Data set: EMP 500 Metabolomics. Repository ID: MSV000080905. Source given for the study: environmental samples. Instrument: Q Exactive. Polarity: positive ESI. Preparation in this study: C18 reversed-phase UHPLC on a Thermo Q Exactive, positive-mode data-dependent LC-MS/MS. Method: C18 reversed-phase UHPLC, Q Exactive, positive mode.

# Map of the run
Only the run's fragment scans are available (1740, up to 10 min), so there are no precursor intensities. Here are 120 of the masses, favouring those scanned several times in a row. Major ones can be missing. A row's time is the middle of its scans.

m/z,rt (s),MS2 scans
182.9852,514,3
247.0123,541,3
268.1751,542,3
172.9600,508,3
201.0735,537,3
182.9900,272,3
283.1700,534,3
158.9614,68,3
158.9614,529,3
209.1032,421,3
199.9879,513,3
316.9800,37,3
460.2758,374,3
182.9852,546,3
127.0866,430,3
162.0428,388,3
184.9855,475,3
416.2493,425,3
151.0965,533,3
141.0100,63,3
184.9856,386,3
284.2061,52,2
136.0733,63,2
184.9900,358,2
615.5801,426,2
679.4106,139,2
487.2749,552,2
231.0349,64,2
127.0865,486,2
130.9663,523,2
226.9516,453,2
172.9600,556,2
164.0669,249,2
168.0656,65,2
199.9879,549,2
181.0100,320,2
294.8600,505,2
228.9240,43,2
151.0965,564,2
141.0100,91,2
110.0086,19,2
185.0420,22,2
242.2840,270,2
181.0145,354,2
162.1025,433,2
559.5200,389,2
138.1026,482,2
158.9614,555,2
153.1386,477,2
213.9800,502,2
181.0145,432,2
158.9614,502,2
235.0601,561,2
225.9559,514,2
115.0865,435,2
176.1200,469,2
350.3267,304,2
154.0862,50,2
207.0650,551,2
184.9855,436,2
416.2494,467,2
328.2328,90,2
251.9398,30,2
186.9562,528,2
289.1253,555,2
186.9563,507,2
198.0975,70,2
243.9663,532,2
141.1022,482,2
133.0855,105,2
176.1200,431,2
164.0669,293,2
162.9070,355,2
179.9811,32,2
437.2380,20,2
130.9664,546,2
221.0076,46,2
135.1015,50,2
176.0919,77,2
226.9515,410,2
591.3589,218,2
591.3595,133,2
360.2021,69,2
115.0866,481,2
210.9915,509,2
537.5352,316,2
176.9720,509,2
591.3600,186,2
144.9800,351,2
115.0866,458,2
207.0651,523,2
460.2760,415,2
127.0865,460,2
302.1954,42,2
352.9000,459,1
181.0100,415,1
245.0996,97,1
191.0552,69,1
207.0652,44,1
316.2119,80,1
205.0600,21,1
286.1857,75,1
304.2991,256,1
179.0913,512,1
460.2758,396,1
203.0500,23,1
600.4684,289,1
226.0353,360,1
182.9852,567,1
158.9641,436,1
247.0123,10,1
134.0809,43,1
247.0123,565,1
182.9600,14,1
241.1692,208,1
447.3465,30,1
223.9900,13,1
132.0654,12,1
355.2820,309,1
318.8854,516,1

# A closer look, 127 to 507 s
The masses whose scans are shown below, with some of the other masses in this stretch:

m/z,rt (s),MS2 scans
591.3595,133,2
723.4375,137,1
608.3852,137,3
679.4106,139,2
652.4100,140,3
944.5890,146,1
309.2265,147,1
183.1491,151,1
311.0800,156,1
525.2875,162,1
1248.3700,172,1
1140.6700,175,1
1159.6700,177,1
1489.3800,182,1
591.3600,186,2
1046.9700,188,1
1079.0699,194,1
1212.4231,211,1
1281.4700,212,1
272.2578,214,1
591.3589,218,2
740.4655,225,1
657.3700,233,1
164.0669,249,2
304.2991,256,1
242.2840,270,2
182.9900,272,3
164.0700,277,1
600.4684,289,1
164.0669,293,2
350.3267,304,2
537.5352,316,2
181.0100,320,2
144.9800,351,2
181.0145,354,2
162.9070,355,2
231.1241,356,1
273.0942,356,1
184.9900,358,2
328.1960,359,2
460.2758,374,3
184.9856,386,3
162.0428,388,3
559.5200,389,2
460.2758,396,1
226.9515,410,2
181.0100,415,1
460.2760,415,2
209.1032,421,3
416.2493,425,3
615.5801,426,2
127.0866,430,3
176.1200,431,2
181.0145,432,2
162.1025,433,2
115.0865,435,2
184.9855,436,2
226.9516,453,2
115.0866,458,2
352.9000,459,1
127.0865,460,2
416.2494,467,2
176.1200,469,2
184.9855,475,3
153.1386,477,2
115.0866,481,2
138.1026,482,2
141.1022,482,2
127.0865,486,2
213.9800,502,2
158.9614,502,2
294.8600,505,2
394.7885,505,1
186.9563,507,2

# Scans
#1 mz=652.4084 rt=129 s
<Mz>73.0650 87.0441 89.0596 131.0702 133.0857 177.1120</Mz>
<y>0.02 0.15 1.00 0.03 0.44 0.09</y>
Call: [M+NH4]+ of C28H58O15. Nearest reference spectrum HO-PEG14-OH, OCCOCCOCCOCCOCCOCCOCCOCCOCCOCCOCCOCCOCCOCCO; the fit is partial, so an isomer is as likely.
Fragment ions: m/z 73.0650 C4H9O+; m/z 87.0441 C4H7O2+; m/z 89.0596 C4H9O2+; m/z 131.0702 C6H11O3+

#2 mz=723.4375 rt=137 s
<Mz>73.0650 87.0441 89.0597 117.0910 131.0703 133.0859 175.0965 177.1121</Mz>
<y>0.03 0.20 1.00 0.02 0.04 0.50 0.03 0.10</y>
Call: [M+H]+ of C32H66O17: HO-PEG16-OH, OCCOCCOCCOCCOCCOCCOCCOCCOCCOCCOCCOCCOCCOCCOCCOCCO. Likely class: Organooxygen compounds.
Structure candidates for C32H66O17 [M+H]+, most likely first: HO-PEG16-OH, OCCOCCOCCOCCOCCOCCOCCOCCOCCOCCOCCOCCOCCOCCOCCOCCO: 95%; not listed: 5%
Fragment ions: m/z 87.0441 C4H7O2+; m/z 89.0597 C4H9O2+; m/z 131.0703 C6H11O3+

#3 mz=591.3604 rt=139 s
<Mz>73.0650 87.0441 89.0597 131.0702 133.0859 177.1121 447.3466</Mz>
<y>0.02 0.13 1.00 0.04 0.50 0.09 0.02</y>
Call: [M+H]+ of HO-PEG13-OH (C26H54O14); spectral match. OCCOCCOCCOCCOCCOCCOCCOCCOCCOCCOCCOCCOCCO.
Fragment ions: m/z 87.0441 C4H7O2+; m/z 89.0597 C4H9O2+; m/z 131.0702 C6H11O3+

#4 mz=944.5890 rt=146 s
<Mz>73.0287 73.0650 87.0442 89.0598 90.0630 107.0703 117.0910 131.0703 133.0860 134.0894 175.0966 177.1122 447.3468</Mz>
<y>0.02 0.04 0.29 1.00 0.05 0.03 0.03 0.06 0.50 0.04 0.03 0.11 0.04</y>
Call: Fragments with one fitting formula: 131.0703 C6H11O3+, 89.0598 C4H9O2+, 87.0442 C4H7O2+. Often a marker: 89.0598 (polyethylene glycol unit); isomers are possible.

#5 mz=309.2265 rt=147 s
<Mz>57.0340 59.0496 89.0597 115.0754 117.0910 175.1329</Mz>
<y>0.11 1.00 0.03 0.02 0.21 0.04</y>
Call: Likely formula C15H32O6 ([M+H]+, ion C15H33O6+). Likely class: Organooxygen compounds.
Structure candidates for C15H32O6 [M+H]+, most likely first: PPG (5), CC(O)COC(C)COC(C)COC(C)COC(C)CO: 28%; CC(O)COCC(C)OC(C)COCC(C)OC(C)CO: 8%; CC(O)COC(C)COCC(C)OCC(C)OCC(C)O: 4%; OCCCOCCCOCCCOCCCOCCCO: 3%; not listed: 57%
Fragment ions: m/z 57.0340 C3H5O+; m/z 59.0496 C3H7O+; m/z 117.0910 C6H13O2+

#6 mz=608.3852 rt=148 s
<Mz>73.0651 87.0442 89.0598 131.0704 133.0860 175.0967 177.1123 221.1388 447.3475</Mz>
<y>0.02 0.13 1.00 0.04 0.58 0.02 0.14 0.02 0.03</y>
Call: [M+NH4]+ of C26H54O14. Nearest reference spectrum HO-PEG13-OH, OCCOCCOCCOCCOCCOCCOCCOCCOCCOCCOCCOCCOCCO; the fit is partial, so an isomer is as likely.
Fragment ions: m/z 73.0651 C4H9O+; m/z 87.0442 C4H7O2+; m/z 89.0598 C4H9O2+; m/z 221.1388 C10H21O5+

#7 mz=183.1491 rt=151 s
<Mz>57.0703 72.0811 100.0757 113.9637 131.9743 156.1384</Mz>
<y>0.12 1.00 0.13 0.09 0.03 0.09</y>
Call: Likely formula C10H18N2O ([M+H]+, ion C10H19N2O+).
Fragment ions: m/z 57.0703 C4H9+; m/z 72.0811 C4H10N+; m/z 100.0757 C5H10NO+; m/z 156.1384 C9H18NO+

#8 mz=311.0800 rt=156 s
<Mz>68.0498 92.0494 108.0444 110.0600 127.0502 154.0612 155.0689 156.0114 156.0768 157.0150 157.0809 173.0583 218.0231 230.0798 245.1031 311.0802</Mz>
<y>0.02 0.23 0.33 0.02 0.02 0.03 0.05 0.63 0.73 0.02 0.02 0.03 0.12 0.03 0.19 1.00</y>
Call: Level 2: Sulfadimethoxine | C12H14N4O4S | [M+H]+ | COc1cc(NS(=O)(=O)c2ccc(N)cc2)nc(OC)n1 The spectrum does not separate it from Sulfadoxine (COc1ncnc(NS(=O)(=O)c2ccc(N)cc2)c1OC). Class: Benzenoids / Benzene and substituted derivatives.
Fragment ions: m/z 92.0494 C6H6N+; m/z 108.0444 C6H6NO+; m/z 110.0600 C6H8NO+; m/z 127.0502 C5H7N2O2+; m/z 154.0612 C6H8N3O2+; m/z 156.0114 C6H6NO2S+; m/z 156.0768 C6H10N3O2+; m/z 218.0231 C6H8N3O4S+; m/z 245.1031 C12H13N4O2+; m/z 311.0802 C12H15N4O4S+ precursor

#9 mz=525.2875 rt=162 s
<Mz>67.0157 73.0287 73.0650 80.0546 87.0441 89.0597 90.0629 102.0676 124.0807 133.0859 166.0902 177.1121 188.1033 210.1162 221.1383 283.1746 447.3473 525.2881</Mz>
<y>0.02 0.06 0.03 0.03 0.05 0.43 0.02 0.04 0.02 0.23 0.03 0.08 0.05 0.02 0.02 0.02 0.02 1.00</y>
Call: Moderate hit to undecaethylene glycol, OCCOCCOCCOCCOCCOCCOCCOCCOCCOCCOCCO; C22H46O12 as [M+Na]+. The formula is firmer than the structure. Belongs to Organic oxygen compounds > Organooxygen compounds.
Fragment ions: m/z 73.0650 C4H9O+; m/z 87.0441 C4H7O2+; m/z 89.0597 C4H9O2+; m/z 221.1383 C10H21O5+; m/z 525.2881 C22H46NaO12+ precursor

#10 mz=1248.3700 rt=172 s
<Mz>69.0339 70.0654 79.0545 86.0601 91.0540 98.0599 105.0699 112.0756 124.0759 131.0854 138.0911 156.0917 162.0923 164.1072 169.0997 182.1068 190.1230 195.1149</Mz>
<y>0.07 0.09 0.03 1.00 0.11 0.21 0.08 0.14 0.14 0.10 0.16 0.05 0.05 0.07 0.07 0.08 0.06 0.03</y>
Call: Fragments with one fitting formula: 164.1072 C10H14NO+, 138.0911 C8H12NO+, 131.0854 C10H11+, 124.0759 C7H10NO+, 112.0756 C6H10NO+, 105.0699 C8H9+, 98.0599 C5H8NO+, 91.0540 C7H7+, 86.0601 C4H8NO+, 70.0654 C4H8N+, 69.0339 C4H5O+.

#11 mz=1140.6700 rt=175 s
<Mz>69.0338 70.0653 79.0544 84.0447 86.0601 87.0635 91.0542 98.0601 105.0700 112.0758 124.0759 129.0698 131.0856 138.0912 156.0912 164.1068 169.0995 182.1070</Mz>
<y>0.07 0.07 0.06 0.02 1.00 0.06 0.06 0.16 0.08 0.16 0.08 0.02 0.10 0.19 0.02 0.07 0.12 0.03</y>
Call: Fragments with one fitting formula: 164.1068 C10H14NO+, 138.0912 C8H12NO+, 131.0856 C10H11+, 124.0759 C7H10NO+, 112.0758 C6H10NO+, 105.0700 C8H9+, 98.0601 C5H8NO+, 91.0542 C7H7+, 86.0601 C4H8NO+, 79.0544 C6H7+, 70.0653 C4H8N+, 69.0338 C4H5O+.

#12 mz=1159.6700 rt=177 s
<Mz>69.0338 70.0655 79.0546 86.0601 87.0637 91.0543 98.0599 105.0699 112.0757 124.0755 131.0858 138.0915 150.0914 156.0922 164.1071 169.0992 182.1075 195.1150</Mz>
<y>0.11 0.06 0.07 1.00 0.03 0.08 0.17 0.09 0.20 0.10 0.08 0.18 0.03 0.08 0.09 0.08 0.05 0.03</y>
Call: Fragments with one fitting formula: 164.1071 C10H14NO+, 138.0915 C8H12NO+, 131.0858 C10H11+, 124.0755 C7H10NO+, 112.0757 C6H10NO+, 105.0699 C8H9+, 98.0599 C5H8NO+, 91.0543 C7H7+, 86.0601 C4H8NO+, 79.0546 C6H7+, 70.0655 C4H8N+, 69.0338 C4H5O+.

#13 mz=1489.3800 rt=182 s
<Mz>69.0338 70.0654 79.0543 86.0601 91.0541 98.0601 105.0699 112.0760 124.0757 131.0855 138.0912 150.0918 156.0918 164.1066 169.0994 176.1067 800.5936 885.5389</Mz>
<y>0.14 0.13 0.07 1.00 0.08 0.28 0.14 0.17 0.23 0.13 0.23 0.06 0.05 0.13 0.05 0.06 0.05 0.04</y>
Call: Fragments with one fitting formula: 150.0918 C9H12NO+, 138.0912 C8H12NO+, 131.0855 C10H11+, 124.0757 C7H10NO+, 112.0760 C6H10NO+, 105.0699 C8H9+, 98.0601 C5H8NO+, 91.0541 C7H7+, 86.0601 C4H8NO+, 79.0543 C6H7+, 70.0654 C4H8N+, 69.0338 C4H5O+.

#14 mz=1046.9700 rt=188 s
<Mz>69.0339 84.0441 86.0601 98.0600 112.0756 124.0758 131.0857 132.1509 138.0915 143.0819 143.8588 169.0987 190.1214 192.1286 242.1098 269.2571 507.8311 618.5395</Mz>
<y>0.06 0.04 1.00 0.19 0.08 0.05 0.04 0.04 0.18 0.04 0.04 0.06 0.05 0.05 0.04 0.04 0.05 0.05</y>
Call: Fragments with one fitting formula: 138.0915 C8H12NO+, 124.0758 C7H10NO+, 112.0756 C6H10NO+, 98.0600 C5H8NO+, 86.0601 C4H8NO+, 69.0339 C4H5O+.

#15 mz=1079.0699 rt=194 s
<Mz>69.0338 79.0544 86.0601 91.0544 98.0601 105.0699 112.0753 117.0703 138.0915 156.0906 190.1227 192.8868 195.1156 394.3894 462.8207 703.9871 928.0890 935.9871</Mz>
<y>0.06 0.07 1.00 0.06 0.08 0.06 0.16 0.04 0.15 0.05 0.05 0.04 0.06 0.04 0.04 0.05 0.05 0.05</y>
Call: Fragments with one fitting formula: 138.0915 C8H12NO+, 105.0699 C8H9+, 98.0601 C5H8NO+, 91.0544 C7H7+, 86.0601 C4H8NO+, 79.0544 C6H7+, 69.0338 C4H5O+.

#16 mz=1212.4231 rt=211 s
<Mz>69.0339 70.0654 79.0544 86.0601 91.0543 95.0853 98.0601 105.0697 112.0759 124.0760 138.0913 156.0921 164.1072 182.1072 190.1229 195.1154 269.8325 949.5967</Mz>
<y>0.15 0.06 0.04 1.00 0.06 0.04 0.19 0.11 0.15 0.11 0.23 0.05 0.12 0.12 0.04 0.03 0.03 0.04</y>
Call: Fragments with one fitting formula: 164.1072 C10H14NO+, 138.0913 C8H12NO+, 124.0760 C7H10NO+, 112.0759 C6H10NO+, 105.0697 C8H9+, 98.0601 C5H8NO+, 91.0543 C7H7+, 86.0601 C4H8NO+, 70.0654 C4H8N+, 69.0339 C4H5O+.

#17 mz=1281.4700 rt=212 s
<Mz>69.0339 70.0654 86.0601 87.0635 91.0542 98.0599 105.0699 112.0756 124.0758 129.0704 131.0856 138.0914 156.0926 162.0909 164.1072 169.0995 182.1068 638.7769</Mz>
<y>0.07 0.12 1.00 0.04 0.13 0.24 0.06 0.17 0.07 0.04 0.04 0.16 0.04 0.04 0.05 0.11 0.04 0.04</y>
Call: Fragments with one fitting formula: 138.0914 C8H12NO+, 124.0758 C7H10NO+, 112.0756 C6H10NO+, 105.0699 C8H9+, 98.0599 C5H8NO+, 91.0542 C7H7+, 86.0601 C4H8NO+, 70.0654 C4H8N+, 69.0339 C4H5O+.

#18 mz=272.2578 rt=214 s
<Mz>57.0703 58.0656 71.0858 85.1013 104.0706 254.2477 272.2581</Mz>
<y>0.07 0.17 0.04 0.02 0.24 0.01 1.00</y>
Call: [M+H]+ of C16H33NO2; probably 2-(Dodecyldimethylammonio)acetate, CCCCCCCCCCCC[N+](C)(C)CC(=O)[O-] or a near isomer. Likely class: Carboxylic acids and derivatives.
Fragment ions: m/z 57.0703 C4H9+; m/z 58.0656 C3H8N+; m/z 71.0858 C5H11+; m/z 85.1013 C6H13+; m/z 104.0706 C4H10NO2+; m/z 254.2477 C16H32NO+; m/z 272.2581 C16H34NO2+ precursor

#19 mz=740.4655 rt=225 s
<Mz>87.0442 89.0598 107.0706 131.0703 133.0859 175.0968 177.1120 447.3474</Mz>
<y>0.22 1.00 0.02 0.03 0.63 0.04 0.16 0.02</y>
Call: [M+NH4]+ of C32H66O17, probably HO-PEG16-OH, OCCOCCOCCOCCOCCOCCOCCOCCOCCOCCOCCOCCOCCOCCOCCOCCO. Likely class: Organooxygen compounds.
Structure candidates for C32H66O17 [M+NH4]+, most likely first: HO-PEG16-OH, OCCOCCOCCOCCOCCOCCOCCOCCOCCOCCOCCOCCOCCOCCOCCOCCO: 83%; not listed: 17%
Fragment ions: m/z 87.0442 C4H7O2+; m/z 89.0598 C4H9O2+

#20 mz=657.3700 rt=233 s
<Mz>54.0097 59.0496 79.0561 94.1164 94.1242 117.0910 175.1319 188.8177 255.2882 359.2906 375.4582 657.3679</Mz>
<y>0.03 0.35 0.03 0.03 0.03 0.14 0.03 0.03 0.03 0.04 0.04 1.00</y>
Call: [M+Na]+ of C28H58O15; best candidate, uncertain: HO-PEG14-OH, OCCOCCOCCOCCOCCOCCOCCOCCOCCOCCOCCOCCOCCOCCO. Another ion of the same compound would help confirm this.
Fragment ions: m/z 59.0496 C3H7O+; m/z 117.0910 C6H13O2+; m/z 657.3679 C28H58NaO15+ precursor

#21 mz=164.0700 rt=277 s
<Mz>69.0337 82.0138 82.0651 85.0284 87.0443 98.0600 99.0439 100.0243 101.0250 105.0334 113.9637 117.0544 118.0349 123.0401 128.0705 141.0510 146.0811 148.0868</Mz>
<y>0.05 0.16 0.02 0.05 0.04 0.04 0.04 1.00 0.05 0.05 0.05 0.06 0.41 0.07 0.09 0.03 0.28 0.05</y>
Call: Fragments with one fitting formula: 128.0705 C6H10NO2+, 69.0337 C4H5O+.

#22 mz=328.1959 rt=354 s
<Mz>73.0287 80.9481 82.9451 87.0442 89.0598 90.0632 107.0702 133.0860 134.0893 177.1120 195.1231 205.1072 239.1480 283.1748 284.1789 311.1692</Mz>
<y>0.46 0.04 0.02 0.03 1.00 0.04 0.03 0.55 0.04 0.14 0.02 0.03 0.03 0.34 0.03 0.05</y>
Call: [M+NH4]+ of C13H26O8, probably O=COCCOCCOCCOCCOCCOCCO. Likely class: Carboxylic acids and derivatives.
Structure candidates for C13H26O8 [M+NH4]+, most likely first: O=COCCOCCOCCOCCOCCOCCO: 75%; not listed: 25%
Fragment ions: m/z 73.0287 C3H5O2+; m/z 89.0598 C4H9O2+; m/z 283.1748 C12H27O7+; m/z 311.1692 C13H27O8+

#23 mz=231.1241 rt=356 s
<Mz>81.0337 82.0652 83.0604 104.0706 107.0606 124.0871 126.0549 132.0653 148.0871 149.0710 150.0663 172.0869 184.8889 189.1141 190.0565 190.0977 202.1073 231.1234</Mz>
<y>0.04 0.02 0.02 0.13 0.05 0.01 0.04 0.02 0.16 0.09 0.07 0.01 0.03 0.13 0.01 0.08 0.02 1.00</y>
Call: The ion is C12H15N4O+. A better scan would help confirm this.
Fragment ions: m/z 81.0337 C5H5O+; m/z 82.0652 C5H8N+; m/z 83.0604 C4H7N2+; m/z 107.0606 C6H7N2+; m/z 124.0871 C6H10N3+; m/z 148.0871 C8H10N3+; m/z 149.0710 C8H9N2O+; m/z 150.0663 C7H8N3O+; m/z 172.0869 C10H10N3+; m/z 189.1141 C10H13N4+; m/z 190.0977 C10H12N3O+; m/z 231.1234 C12H15N4O+ precursor

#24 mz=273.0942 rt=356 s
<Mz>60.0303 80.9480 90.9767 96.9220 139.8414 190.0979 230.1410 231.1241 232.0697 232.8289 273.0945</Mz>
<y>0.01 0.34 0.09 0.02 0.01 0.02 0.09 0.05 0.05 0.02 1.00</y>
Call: Tentative composition C10H18NaO7+. Another ion of the same compound would help confirm this.

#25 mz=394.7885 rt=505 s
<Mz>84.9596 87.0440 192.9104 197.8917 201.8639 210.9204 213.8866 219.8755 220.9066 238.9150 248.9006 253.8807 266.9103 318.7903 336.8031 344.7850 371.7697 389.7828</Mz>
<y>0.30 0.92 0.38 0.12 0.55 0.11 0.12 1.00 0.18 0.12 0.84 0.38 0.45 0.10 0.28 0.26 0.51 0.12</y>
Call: Reads as inorganic or metal-containing ion.

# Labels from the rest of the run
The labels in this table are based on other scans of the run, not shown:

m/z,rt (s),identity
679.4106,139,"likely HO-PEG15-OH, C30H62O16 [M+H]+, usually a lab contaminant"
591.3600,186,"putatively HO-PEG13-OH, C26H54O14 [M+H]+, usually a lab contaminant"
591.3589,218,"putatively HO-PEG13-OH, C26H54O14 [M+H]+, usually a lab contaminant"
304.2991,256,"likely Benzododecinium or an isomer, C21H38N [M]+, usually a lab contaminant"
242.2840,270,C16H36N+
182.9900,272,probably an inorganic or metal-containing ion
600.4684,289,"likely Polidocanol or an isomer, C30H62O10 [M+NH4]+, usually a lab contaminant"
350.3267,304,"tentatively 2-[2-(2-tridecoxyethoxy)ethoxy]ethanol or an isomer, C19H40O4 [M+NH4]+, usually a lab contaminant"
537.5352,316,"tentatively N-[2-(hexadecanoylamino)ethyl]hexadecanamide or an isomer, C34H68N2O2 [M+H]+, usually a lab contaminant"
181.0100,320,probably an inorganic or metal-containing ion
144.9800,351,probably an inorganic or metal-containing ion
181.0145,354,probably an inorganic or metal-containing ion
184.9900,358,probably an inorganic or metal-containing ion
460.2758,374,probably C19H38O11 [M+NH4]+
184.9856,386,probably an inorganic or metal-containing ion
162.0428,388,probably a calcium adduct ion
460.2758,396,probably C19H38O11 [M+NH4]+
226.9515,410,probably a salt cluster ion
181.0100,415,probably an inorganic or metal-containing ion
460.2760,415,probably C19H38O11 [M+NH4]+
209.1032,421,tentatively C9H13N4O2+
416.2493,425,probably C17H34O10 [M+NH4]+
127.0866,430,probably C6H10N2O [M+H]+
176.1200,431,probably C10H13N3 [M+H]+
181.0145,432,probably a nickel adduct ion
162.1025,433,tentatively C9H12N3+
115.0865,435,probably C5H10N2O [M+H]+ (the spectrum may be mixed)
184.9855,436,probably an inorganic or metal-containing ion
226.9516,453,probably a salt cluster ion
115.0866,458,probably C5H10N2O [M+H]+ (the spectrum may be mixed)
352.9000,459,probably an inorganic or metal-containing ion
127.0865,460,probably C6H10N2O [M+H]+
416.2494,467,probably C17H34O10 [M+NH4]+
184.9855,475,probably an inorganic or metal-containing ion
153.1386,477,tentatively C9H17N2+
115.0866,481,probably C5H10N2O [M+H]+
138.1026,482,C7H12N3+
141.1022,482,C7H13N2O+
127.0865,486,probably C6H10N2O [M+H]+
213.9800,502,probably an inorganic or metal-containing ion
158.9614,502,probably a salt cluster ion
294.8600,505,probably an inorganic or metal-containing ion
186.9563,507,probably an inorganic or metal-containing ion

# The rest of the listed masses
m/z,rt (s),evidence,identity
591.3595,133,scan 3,"putatively HO-PEG13-OH, C26H54O14 [M+H]+, usually a lab contaminant"
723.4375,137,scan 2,"HO-PEG16-OH, C32H66O17 [M+H]+, usually a lab contaminant"
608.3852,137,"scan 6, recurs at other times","tentatively HO-PEG13-OH or an isomer, C26H54O14 [M+NH4]+, usually a lab contaminant (perhaps background, or a peak's tail)"
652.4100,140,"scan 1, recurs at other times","tentatively HO-PEG14-OH or an isomer, C28H58O15 [M+NH4]+, usually a lab contaminant (perhaps background, or a peak's tail)"
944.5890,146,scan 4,unlabelled
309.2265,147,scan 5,probably C15H32O6 [M+H]+
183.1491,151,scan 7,probably C10H18N2O [M+H]+
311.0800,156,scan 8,"putatively Sulfadimethoxine or an isomer, C12H14N4O4S [M+H]+, often an added standard"
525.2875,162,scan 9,"tentatively undecaethylene glycol or an isomer, C22H46O12 [M+Na]+, usually a lab contaminant"
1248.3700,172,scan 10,unlabelled
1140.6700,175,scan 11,unlabelled
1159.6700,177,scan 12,unlabelled
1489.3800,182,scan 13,unlabelled
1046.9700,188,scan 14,unlabelled
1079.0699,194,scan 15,unlabelled
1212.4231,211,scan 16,unlabelled
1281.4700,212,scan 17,unlabelled
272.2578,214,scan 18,"likely 2-(Dodecyldimethylammonio)acetate or an isomer, C16H33NO2 [M+H]+, usually a lab contaminant"
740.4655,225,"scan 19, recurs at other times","likely HO-PEG16-OH, C32H66O17 [M+NH4]+, usually a lab contaminant (perhaps background, or a peak's tail)"
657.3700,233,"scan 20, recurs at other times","tentatively HO-PEG14-OH, C28H58O15 [M+Na]+, usually a lab contaminant (perhaps background, or a peak's tail)"
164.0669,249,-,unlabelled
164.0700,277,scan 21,unlabelled
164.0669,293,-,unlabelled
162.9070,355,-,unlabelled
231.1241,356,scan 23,probably C12H15N4O+
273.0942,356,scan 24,tentatively C10H18NaO7+
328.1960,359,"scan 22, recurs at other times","likely O=COCCOCCOCCOCCOCCOCCO, C13H26O8 [M+NH4]+, usually a lab contaminant (perhaps background, or a peak's tail)"
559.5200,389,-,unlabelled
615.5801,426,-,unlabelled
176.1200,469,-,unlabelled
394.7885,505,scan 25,probably an inorganic or metal-containing ion